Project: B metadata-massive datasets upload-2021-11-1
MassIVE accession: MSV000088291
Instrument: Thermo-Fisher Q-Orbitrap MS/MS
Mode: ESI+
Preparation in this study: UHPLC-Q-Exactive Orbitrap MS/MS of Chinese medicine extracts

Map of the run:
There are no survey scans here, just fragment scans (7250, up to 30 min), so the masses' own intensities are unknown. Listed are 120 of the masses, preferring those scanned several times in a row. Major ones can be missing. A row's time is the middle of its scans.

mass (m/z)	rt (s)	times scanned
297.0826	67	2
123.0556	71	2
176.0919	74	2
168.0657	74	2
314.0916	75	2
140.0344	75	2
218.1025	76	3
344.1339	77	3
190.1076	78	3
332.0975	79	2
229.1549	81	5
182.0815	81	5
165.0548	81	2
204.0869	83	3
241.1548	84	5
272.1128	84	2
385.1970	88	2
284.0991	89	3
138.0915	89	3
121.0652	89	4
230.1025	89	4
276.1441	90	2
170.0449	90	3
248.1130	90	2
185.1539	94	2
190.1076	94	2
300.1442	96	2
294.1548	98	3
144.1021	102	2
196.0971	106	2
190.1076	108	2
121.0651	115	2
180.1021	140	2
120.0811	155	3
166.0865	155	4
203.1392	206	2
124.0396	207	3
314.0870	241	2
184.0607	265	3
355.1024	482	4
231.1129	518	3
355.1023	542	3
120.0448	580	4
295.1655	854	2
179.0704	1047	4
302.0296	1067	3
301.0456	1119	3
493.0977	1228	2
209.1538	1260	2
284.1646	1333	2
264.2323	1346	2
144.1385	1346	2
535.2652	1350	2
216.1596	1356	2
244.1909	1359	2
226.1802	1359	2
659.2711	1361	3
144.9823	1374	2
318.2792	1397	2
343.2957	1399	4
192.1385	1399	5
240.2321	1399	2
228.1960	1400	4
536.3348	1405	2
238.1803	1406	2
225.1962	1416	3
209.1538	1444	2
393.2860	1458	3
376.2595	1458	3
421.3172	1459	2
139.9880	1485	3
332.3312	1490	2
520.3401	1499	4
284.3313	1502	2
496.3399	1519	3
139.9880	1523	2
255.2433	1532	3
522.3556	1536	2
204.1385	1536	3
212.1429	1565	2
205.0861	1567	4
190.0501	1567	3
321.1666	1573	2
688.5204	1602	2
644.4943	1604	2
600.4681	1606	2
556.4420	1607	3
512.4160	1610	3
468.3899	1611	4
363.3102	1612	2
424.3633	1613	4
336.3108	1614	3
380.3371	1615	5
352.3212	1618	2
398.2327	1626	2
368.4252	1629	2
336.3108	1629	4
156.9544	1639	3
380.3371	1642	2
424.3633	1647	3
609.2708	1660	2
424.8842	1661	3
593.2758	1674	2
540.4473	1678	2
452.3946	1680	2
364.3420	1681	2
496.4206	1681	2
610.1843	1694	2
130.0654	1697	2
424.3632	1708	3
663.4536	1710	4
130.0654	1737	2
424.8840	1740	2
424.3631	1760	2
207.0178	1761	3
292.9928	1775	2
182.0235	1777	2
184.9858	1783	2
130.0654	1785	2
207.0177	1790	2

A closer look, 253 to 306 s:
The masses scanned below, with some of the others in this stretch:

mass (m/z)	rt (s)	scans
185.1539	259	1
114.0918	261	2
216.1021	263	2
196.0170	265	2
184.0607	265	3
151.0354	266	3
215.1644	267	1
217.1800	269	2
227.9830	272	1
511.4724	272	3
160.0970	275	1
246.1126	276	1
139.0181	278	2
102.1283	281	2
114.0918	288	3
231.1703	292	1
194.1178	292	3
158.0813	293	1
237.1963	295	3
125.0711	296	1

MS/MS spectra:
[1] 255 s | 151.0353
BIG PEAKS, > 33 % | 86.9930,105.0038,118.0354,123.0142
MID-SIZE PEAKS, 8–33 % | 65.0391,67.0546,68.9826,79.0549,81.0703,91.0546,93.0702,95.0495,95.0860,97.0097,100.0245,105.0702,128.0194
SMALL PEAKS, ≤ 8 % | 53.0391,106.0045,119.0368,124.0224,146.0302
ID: Low-mass fragments fit 95.0495 C6H7O+, 67.0546 C5H7+, 65.0391 C5H5+, 53.0391 C4H5+. No formula scored well. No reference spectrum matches.

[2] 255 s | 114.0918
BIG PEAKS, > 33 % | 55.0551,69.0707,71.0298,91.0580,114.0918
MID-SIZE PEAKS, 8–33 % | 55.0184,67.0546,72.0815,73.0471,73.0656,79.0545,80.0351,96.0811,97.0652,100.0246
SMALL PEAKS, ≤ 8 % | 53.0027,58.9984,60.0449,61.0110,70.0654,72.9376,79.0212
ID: The ion is C6H12NO+.
Annotated peaks: m/z 114.0918 C6H12NO+ (precursor); m/z 97.0652 C6H9O+ loss of NH3; m/z 96.0811 C6H10N+ loss of H2O; m/z 79.0545 C6H7+ loss of H2O + NH3; m/z 73.0656 C4H9O+ loss of C2H3N; m/z 72.0815 C4H10N+ loss of C2H2O; m/z 70.0654 C4H8N+ loss of C2H4O; m/z 69.0707 C5H9+ loss of CH3NO; m/z 67.0546 C5H7+ loss of CH5NO; m/z 60.0449 C2H6NO+ loss of C4H6; m/z 55.0551 C4H7+ loss of C2H5NO; m/z 55.0184 C3H3O+ loss of C3H9N; m/z 53.0027 C3HO+

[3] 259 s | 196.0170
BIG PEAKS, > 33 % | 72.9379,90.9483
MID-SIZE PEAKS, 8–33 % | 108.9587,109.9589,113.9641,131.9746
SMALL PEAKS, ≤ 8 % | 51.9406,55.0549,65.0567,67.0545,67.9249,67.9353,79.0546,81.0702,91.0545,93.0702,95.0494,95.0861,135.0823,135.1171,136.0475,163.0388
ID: Likely inorganic or metal-containing ion.

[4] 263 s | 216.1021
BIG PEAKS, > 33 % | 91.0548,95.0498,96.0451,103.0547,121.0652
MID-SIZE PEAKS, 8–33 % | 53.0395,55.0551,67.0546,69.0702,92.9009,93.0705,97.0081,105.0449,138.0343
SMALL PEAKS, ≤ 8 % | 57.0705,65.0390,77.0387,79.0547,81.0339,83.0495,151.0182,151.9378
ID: The ion is C13H14NO2+.
Annotated peaks: m/z 121.0652 C8H9O+ loss of C5H5NO; m/z 103.0547 C8H7+ loss of C5H7NO2; m/z 96.0451 C5H6NO+ loss of C8H8O; m/z 95.0498 C6H7O+ loss of C7H7NO; m/z 93.0705 C7H9+ loss of C6H5NO2; m/z 91.0548 C7H7+ loss of C6H7NO2; m/z 77.0387 C6H5+ loss of C7H9NO2; m/z 69.0702 C5H9+ loss of C8H5NO2; m/z 67.0546 C5H7+ loss of C8H7NO2; m/z 55.0551 C4H7+ loss of C9H7NO2; m/z 53.0395 C4H5+ loss of C9H9NO2

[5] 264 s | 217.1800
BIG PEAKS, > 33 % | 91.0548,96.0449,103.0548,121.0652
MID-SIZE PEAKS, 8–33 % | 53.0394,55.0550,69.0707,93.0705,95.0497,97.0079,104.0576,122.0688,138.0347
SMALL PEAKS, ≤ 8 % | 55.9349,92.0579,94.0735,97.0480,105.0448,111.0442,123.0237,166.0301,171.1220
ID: Best ion formula, uncertain: C12H25O3+.

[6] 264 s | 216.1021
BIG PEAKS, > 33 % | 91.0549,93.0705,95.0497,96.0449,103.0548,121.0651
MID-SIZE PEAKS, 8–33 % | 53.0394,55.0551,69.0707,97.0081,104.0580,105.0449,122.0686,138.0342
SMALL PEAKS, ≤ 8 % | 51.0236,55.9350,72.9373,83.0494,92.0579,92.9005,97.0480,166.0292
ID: The ion is C13H14NO2+.
Annotated peaks: m/z 121.0651 C8H9O+ loss of C5H5NO; m/z 103.0548 C8H7+ loss of C5H7NO2; m/z 96.0449 C5H6NO+ loss of C8H8O; m/z 95.0497 C6H7O+ loss of C7H7NO; m/z 93.0705 C7H9+ loss of C6H5NO2; m/z 91.0549 C7H7+ loss of C6H7NO2; m/z 69.0707 C5H9+ loss of C8H5NO2; m/z 55.0551 C4H7+ loss of C9H7NO2; m/z 53.0394 C4H5+ loss of C9H9NO2

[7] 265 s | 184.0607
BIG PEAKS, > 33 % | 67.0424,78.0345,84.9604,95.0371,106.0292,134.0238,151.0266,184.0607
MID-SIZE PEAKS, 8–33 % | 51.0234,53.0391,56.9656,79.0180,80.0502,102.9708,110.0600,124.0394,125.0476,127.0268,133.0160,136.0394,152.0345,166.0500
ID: C8H10NO4+; most likely C8H9NO4 as [M+H]+. No structure assigned. Class: Benzene and substituted derivatives.
Annotated peaks: m/z 184.0607 C8H10NO4+ (precursor); m/z 166.0500 C8H8NO3+ loss of H2O; m/z 152.0345 C7H6NO3+ loss of CH4O; m/z 151.0266 C7H5NO3+•; m/z 136.0394 C7H6NO2+ loss of CH4O2; m/z 134.0238 C7H4NO2+; m/z 127.0268 C5H5NO3+•; m/z 125.0476 C6H7NO2+•; m/z 124.0394 C6H6NO2+ loss of C2H4O2; m/z 110.0600 C6H8NO+ loss of C2H2O3; m/z 106.0292 C6H4NO+ loss of C2H6O3; m/z 95.0371 C5H5NO+•; m/z 80.0502 C5H6N+ loss of C3H4O4; m/z 79.0180 C5H3O+ loss of C3H7NO3; m/z 78.0345 C5H4N+ loss of C3H6O4; m/z 53.0391 C4H5+ loss of C4H5NO4; m/z 51.0234 C4H3+ loss of C4H7NO4
Chance of each structure for C8H9NO4 [M+H]+: 0.06 2-amino-4-hydroxy-5-methoxybenzoic acid, COc1cc(C(=O)O)c(N)cc1O; 0.05 3-amino-2-hydroxy-4-methoxybenzoic acid, COc1ccc(C(=O)O)c(O)c1N; 0.89 none of these

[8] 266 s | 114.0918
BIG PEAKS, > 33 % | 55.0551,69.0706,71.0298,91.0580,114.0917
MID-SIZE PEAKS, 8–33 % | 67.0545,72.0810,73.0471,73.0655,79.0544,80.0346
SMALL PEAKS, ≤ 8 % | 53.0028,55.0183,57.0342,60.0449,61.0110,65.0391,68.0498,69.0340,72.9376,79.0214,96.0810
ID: The ion is C6H12NO+.
Annotated peaks: m/z 114.0917 C6H12NO+ (precursor); m/z 96.0810 C6H10N+ loss of H2O; m/z 79.0544 C6H7+ loss of H2O + NH3; m/z 73.0655 C4H9O+ loss of C2H3N; m/z 72.0810 C4H10N+ loss of C2H2O; m/z 69.0706 C5H9+ loss of CH3NO; m/z 69.0340 C4H5O+ loss of C2H7N; m/z 68.0498 C4H6N+ loss of C2H6O; m/z 67.0545 C5H7+ loss of CH5NO; m/z 65.0391 C5H5+; m/z 60.0449 C2H6NO+ loss of C4H6; m/z 57.0342 C3H5O+ loss of C3H7N; m/z 55.0551 C4H7+ loss of C2H5NO; m/z 55.0183 C3H3O+ loss of C3H9N; m/z 53.0028 C3HO+

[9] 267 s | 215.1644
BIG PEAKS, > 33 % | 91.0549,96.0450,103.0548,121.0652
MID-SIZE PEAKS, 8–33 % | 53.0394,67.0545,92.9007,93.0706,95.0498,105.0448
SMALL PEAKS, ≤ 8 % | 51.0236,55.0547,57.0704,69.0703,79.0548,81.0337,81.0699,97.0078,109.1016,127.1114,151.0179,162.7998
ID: The ion is C12H23O3+. This scan alone may not settle the call.
Annotated peaks: m/z 109.1016 C8H13+ loss of C4H10O3; m/z 103.0548 C8H7+; m/z 95.0498 C6H7O+; m/z 93.0706 C7H9+; m/z 91.0549 C7H7+; m/z 67.0545 C5H7+ loss of C7H16O3; m/z 55.0547 C4H7+ loss of C8H16O3; m/z 53.0394 C4H5+ loss of C8H18O3

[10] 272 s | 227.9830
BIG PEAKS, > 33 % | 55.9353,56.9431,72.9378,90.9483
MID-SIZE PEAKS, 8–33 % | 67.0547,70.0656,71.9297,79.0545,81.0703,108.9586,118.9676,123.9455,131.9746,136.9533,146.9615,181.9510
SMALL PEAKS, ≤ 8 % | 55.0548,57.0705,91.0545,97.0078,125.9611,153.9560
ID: Likely inorganic or metal-containing ion.

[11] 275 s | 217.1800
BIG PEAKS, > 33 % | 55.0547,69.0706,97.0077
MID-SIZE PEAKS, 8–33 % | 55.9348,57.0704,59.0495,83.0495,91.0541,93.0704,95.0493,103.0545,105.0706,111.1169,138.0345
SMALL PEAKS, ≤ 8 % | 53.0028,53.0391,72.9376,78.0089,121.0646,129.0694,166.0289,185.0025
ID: C12H25O3+; most likely C12H24O3 as [M+H]+. No structure assigned.
Annotated peaks: m/z 111.1169 C8H15+ loss of C4H10O3; m/z 105.0706 C8H9+; m/z 95.0493 C6H7O+; m/z 93.0704 C7H9+; m/z 91.0541 C7H7+; m/z 83.0495 C5H7O+; m/z 69.0706 C5H9+ loss of C7H16O3; m/z 59.0495 C3H7O+ loss of C9H18O2; m/z 57.0704 C4H9+ loss of C8H16O3; m/z 55.0547 C4H7+ loss of C8H18O3; m/z 53.0391 C4H5+; m/z 53.0028 C3HO+
Chance of each structure for C12H24O3 [M+H]+: 0.07 CC(C)C(=O)OCC(C)(C)C(O)C(C)C; 0.04 (1-hydroxy-2,2,4-trimethylpentan-3-yl) 2-methylpropanoate, CC(C)C(=O)OC(C(C)C)C(C)(C)CO; 0.89 none of these

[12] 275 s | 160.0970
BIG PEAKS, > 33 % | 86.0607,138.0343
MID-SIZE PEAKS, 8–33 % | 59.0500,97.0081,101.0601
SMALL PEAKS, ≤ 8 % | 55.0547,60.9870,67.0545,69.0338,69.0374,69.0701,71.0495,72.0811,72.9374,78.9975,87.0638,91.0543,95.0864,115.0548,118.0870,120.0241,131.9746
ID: C7H14NO3+; most likely C7H13NO3 as [M+H]+. No structure assigned.
Annotated peaks: m/z 101.0601 C5H9O2+ loss of C2H5NO; m/z 86.0607 C4H8NO+ loss of C3H6O2; m/z 72.0811 C4H10N+ loss of C3H4O3; m/z 69.0338 C4H5O+ loss of C3H9NO2; m/z 59.0500 C3H7O+ loss of C4H7NO2
Chance of each structure for C7H13NO3 [M+H]+: 0.18 C2:0 N-Acyl 5-aminovaleric acid, CC(=O)NCCCCC(=O)O; 0.07 methyl 4-acetamidobutanoate, COC(=O)CCCNC(C)=O (in silico); 0.75 none of these

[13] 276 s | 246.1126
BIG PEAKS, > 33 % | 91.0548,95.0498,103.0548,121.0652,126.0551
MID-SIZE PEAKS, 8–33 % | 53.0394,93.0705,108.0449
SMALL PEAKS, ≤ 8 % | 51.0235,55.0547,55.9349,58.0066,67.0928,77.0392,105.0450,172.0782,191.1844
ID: The ion is C14H16NO3+.
Annotated peaks: m/z 126.0551 C6H8NO2+ loss of C8H8O; m/z 121.0652 C8H9O+ loss of C6H7NO2; m/z 108.0449 C6H6NO+ loss of C8H10O2; m/z 103.0548 C8H7+ loss of C6H9NO3; m/z 95.0498 C6H7O+ loss of C8H9NO2; m/z 93.0705 C7H9+ loss of C7H7NO3; m/z 91.0548 C7H7+ loss of C7H9NO3; m/z 77.0392 C6H5+ loss of C8H11NO3; m/z 55.0547 C4H7+ loss of C10H9NO3; m/z 53.0394 C4H5+ loss of C10H11NO3; m/z 51.0235 C4H3+ loss of C10H13NO3

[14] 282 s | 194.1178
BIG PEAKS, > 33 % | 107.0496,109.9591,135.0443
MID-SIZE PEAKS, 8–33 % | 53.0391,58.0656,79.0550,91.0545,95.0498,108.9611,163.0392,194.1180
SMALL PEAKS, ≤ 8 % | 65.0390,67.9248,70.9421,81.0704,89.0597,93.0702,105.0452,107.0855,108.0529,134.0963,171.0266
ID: C11H16NO2+; most likely C11H15NO2 as [M+H]+. No structure assigned.
Annotated peaks: m/z 194.1180 C11H16NO2+ (precursor); m/z 135.0443 C8H7O2+ loss of C3H9N; m/z 134.0963 C9H12N+ loss of C2H4O2; m/z 107.0855 C8H11+ loss of C3H5NO2; m/z 107.0496 C7H7O+ loss of C4H9NO; m/z 95.0498 C6H7O+ loss of C5H9NO; m/z 93.0702 C7H9+ loss of C4H7NO2; m/z 91.0545 C7H7+ loss of C4H9NO2; m/z 81.0704 C6H9+ loss of C5H7NO2; m/z 79.0550 C6H7+ loss of C5H9NO2; m/z 65.0390 C5H5+ loss of C6H11NO2; m/z 58.0656 C3H8N+ loss of C8H8O2; m/z 53.0391 C4H5+ loss of C7H11NO2

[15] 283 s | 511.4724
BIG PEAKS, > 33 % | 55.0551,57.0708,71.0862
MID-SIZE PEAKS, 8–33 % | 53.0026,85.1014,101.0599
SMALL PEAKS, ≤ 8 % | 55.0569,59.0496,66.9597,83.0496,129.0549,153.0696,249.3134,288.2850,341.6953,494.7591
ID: Best ion formula, uncertain: C32H63O4+. Class: Fatty Acyls.
Annotated peaks: m/z 129.0549 C6H9O3+; m/z 101.0599 C5H9O2+; m/z 85.1014 C6H13+; m/z 83.0496 C5H7O+; m/z 71.0862 C5H11+; m/z 59.0496 C3H7O+; m/z 57.0708 C4H9+; m/z 55.0551 C4H7+; m/z 53.0026 C3HO+

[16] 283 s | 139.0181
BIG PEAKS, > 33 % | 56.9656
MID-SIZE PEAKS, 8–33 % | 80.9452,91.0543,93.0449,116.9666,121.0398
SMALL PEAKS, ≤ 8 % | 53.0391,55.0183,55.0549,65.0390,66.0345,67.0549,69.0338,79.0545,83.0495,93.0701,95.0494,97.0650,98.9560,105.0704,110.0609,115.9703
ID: Low-mass fragments fit 65.0390 C5H5+. No formula scored well. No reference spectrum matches.

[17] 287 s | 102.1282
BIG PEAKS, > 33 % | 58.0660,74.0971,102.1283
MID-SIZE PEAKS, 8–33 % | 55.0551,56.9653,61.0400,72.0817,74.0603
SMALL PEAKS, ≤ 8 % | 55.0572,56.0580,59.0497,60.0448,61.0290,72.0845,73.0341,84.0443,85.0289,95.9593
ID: Tentatively Triethylamine, CCN(CC)CC (C6H15N, [M+H]+).
Annotated peaks: m/z 102.1283 C6H16N+ (precursor); m/z 74.0971 C4H12N+ loss of C2H4; m/z 72.0817 C4H10N+ loss of C2H6; m/z 58.0660 C3H8N+ loss of C3H8; m/z 55.0551 C4H7+
Chance of each structure for C6H15N [M+H]+: 0.57 Triethylamine, CCN(CC)CC; 0.43 none of these

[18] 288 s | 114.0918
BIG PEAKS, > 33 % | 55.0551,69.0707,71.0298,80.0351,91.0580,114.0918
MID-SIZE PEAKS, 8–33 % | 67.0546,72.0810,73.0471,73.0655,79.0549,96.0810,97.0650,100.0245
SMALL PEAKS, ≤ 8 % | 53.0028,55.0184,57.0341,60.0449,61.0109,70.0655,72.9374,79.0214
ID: The ion is C6H12NO+.
Annotated peaks: m/z 114.0918 C6H12NO+ (precursor); m/z 97.0650 C6H9O+ loss of NH3; m/z 96.0810 C6H10N+ loss of H2O; m/z 79.0549 C6H7+ loss of H2O + NH3; m/z 73.0655 C4H9O+ loss of C2H3N; m/z 72.0810 C4H10N+ loss of C2H2O; m/z 70.0655 C4H8N+ loss of C2H4O; m/z 69.0707 C5H9+ loss of CH3NO; m/z 67.0546 C5H7+ loss of CH5NO; m/z 60.0449 C2H6NO+ loss of C4H6; m/z 57.0341 C3H5O+ loss of C3H7N; m/z 55.0551 C4H7+ loss of C2H5NO; m/z 55.0184 C3H3O+ loss of C3H9N; m/z 53.0028 C3HO+

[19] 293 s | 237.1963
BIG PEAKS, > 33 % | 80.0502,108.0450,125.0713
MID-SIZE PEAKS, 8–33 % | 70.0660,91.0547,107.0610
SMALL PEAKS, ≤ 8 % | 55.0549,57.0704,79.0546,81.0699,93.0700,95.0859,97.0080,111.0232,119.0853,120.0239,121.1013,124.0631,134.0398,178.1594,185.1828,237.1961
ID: C14H25N2O+; most likely C14H24N2O as [M+H]+. No structure assigned.
Annotated peaks: m/z 237.1961 C14H25N2O+ (precursor); m/z 178.1594 C12H20N+ loss of C2H5NO; m/z 125.0713 C6H9N2O+ loss of C8H16; m/z 121.1013 C9H13+ loss of C5H12N2O; m/z 108.0450 C6H6NO+ loss of C8H19N; m/z 107.0610 C6H7N2+ loss of C8H18O; m/z 95.0859 C7H11+ loss of C7H14N2O; m/z 93.0700 C7H9+ loss of C7H16N2O; m/z 91.0547 C7H7+ loss of C7H18N2O; m/z 81.0699 C6H9+ loss of C8H16N2O; m/z 80.0502 C5H6N+ loss of C9H19NO; m/z 79.0546 C6H7+ loss of C8H18N2O; m/z 70.0660 C4H8N+ loss of C10H17NO

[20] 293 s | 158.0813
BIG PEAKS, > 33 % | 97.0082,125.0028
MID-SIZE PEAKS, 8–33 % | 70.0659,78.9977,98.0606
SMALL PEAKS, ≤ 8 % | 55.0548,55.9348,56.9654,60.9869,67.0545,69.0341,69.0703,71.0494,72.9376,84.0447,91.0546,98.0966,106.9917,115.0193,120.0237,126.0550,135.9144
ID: Best ion formula, uncertain: C7H12NO3+. This spectrum alone may not be enough to confirm it. Some main peaks are unassigned, so the spectrum may be mixed.

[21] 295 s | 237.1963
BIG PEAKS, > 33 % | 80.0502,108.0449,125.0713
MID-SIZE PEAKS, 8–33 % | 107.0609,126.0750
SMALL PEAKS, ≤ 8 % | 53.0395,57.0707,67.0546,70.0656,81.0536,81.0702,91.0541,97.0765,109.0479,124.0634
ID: C14H25N2O+; most likely C14H24N2O as [M+H]+. No structure assigned.
Annotated peaks: m/z 125.0713 C6H9N2O+ loss of C8H16; m/z 108.0449 C6H6NO+ loss of C8H19N; m/z 107.0609 C6H7N2+ loss of C8H18O; m/z 80.0502 C5H6N+ loss of C9H19NO; m/z 53.0395 C4H5+ loss of C10H20N2O

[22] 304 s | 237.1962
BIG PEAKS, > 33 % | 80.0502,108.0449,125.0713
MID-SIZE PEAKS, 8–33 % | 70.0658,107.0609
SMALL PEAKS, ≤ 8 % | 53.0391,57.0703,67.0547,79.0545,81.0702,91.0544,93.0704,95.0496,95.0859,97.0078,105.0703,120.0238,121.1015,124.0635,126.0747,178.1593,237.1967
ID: C14H25N2O+; most likely C14H24N2O as [M+H]+. No structure assigned.
Annotated peaks: m/z 237.1967 C14H25N2O+ (precursor); m/z 125.0713 C6H9N2O+ loss of C8H16; m/z 108.0449 C6H6NO+ loss of C8H19N; m/z 107.0609 C6H7N2+ loss of C8H18O; m/z 91.0544 C7H7+ loss of C7H18N2O; m/z 81.0702 C6H9+ loss of C8H16N2O; m/z 80.0502 C5H6N+ loss of C9H19NO; m/z 79.0545 C6H7+ loss of C8H18N2O; m/z 70.0658 C4H8N+ loss of C10H17NO; m/z 57.0703 C4H9+ loss of C10H16N2O

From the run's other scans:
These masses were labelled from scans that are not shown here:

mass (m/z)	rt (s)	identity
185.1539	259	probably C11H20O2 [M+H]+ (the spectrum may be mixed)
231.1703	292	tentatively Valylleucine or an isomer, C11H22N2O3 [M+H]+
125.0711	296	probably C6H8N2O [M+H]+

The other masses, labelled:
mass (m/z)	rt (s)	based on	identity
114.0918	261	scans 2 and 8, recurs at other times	C6H12NO+ (perhaps background, or a peak's tail)
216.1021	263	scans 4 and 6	C13H14NO2+
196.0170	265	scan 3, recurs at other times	probably an inorganic or metal-containing ion (perhaps background, or a peak's tail)
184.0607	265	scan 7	probably C8H9NO4 [M+H]+
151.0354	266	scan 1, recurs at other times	no label (perhaps background, or a peak's tail)
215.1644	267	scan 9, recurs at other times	probably C12H23O3+ (perhaps background, or a peak's tail)
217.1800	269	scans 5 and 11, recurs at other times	probably C12H24O3 [M+H]+ (perhaps background, or a peak's tail)
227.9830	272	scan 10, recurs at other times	probably an inorganic or metal-containing ion (perhaps background, or a peak's tail)
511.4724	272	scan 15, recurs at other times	tentatively C32H63O4+ (perhaps background, or a peak's tail)
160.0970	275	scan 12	probably C7H13NO3 [M+H]+
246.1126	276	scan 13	C14H16NO3+
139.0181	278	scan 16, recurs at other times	no label (perhaps background, or a peak's tail)
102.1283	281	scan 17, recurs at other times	tentatively Triethylamine, C6H15N [M+H]+, usually a lab contaminant (perhaps background, or a peak's tail)
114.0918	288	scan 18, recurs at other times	C6H12NO+ (perhaps background, or a peak's tail)
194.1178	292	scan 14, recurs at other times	probably C11H15NO2 [M+H]+ (perhaps background, or a peak's tail)
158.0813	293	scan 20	tentatively C7H12NO3+ (the spectrum may be mixed)
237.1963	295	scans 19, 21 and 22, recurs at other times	probably C14H24N2O [M+H]+ (perhaps background, or a peak's tail)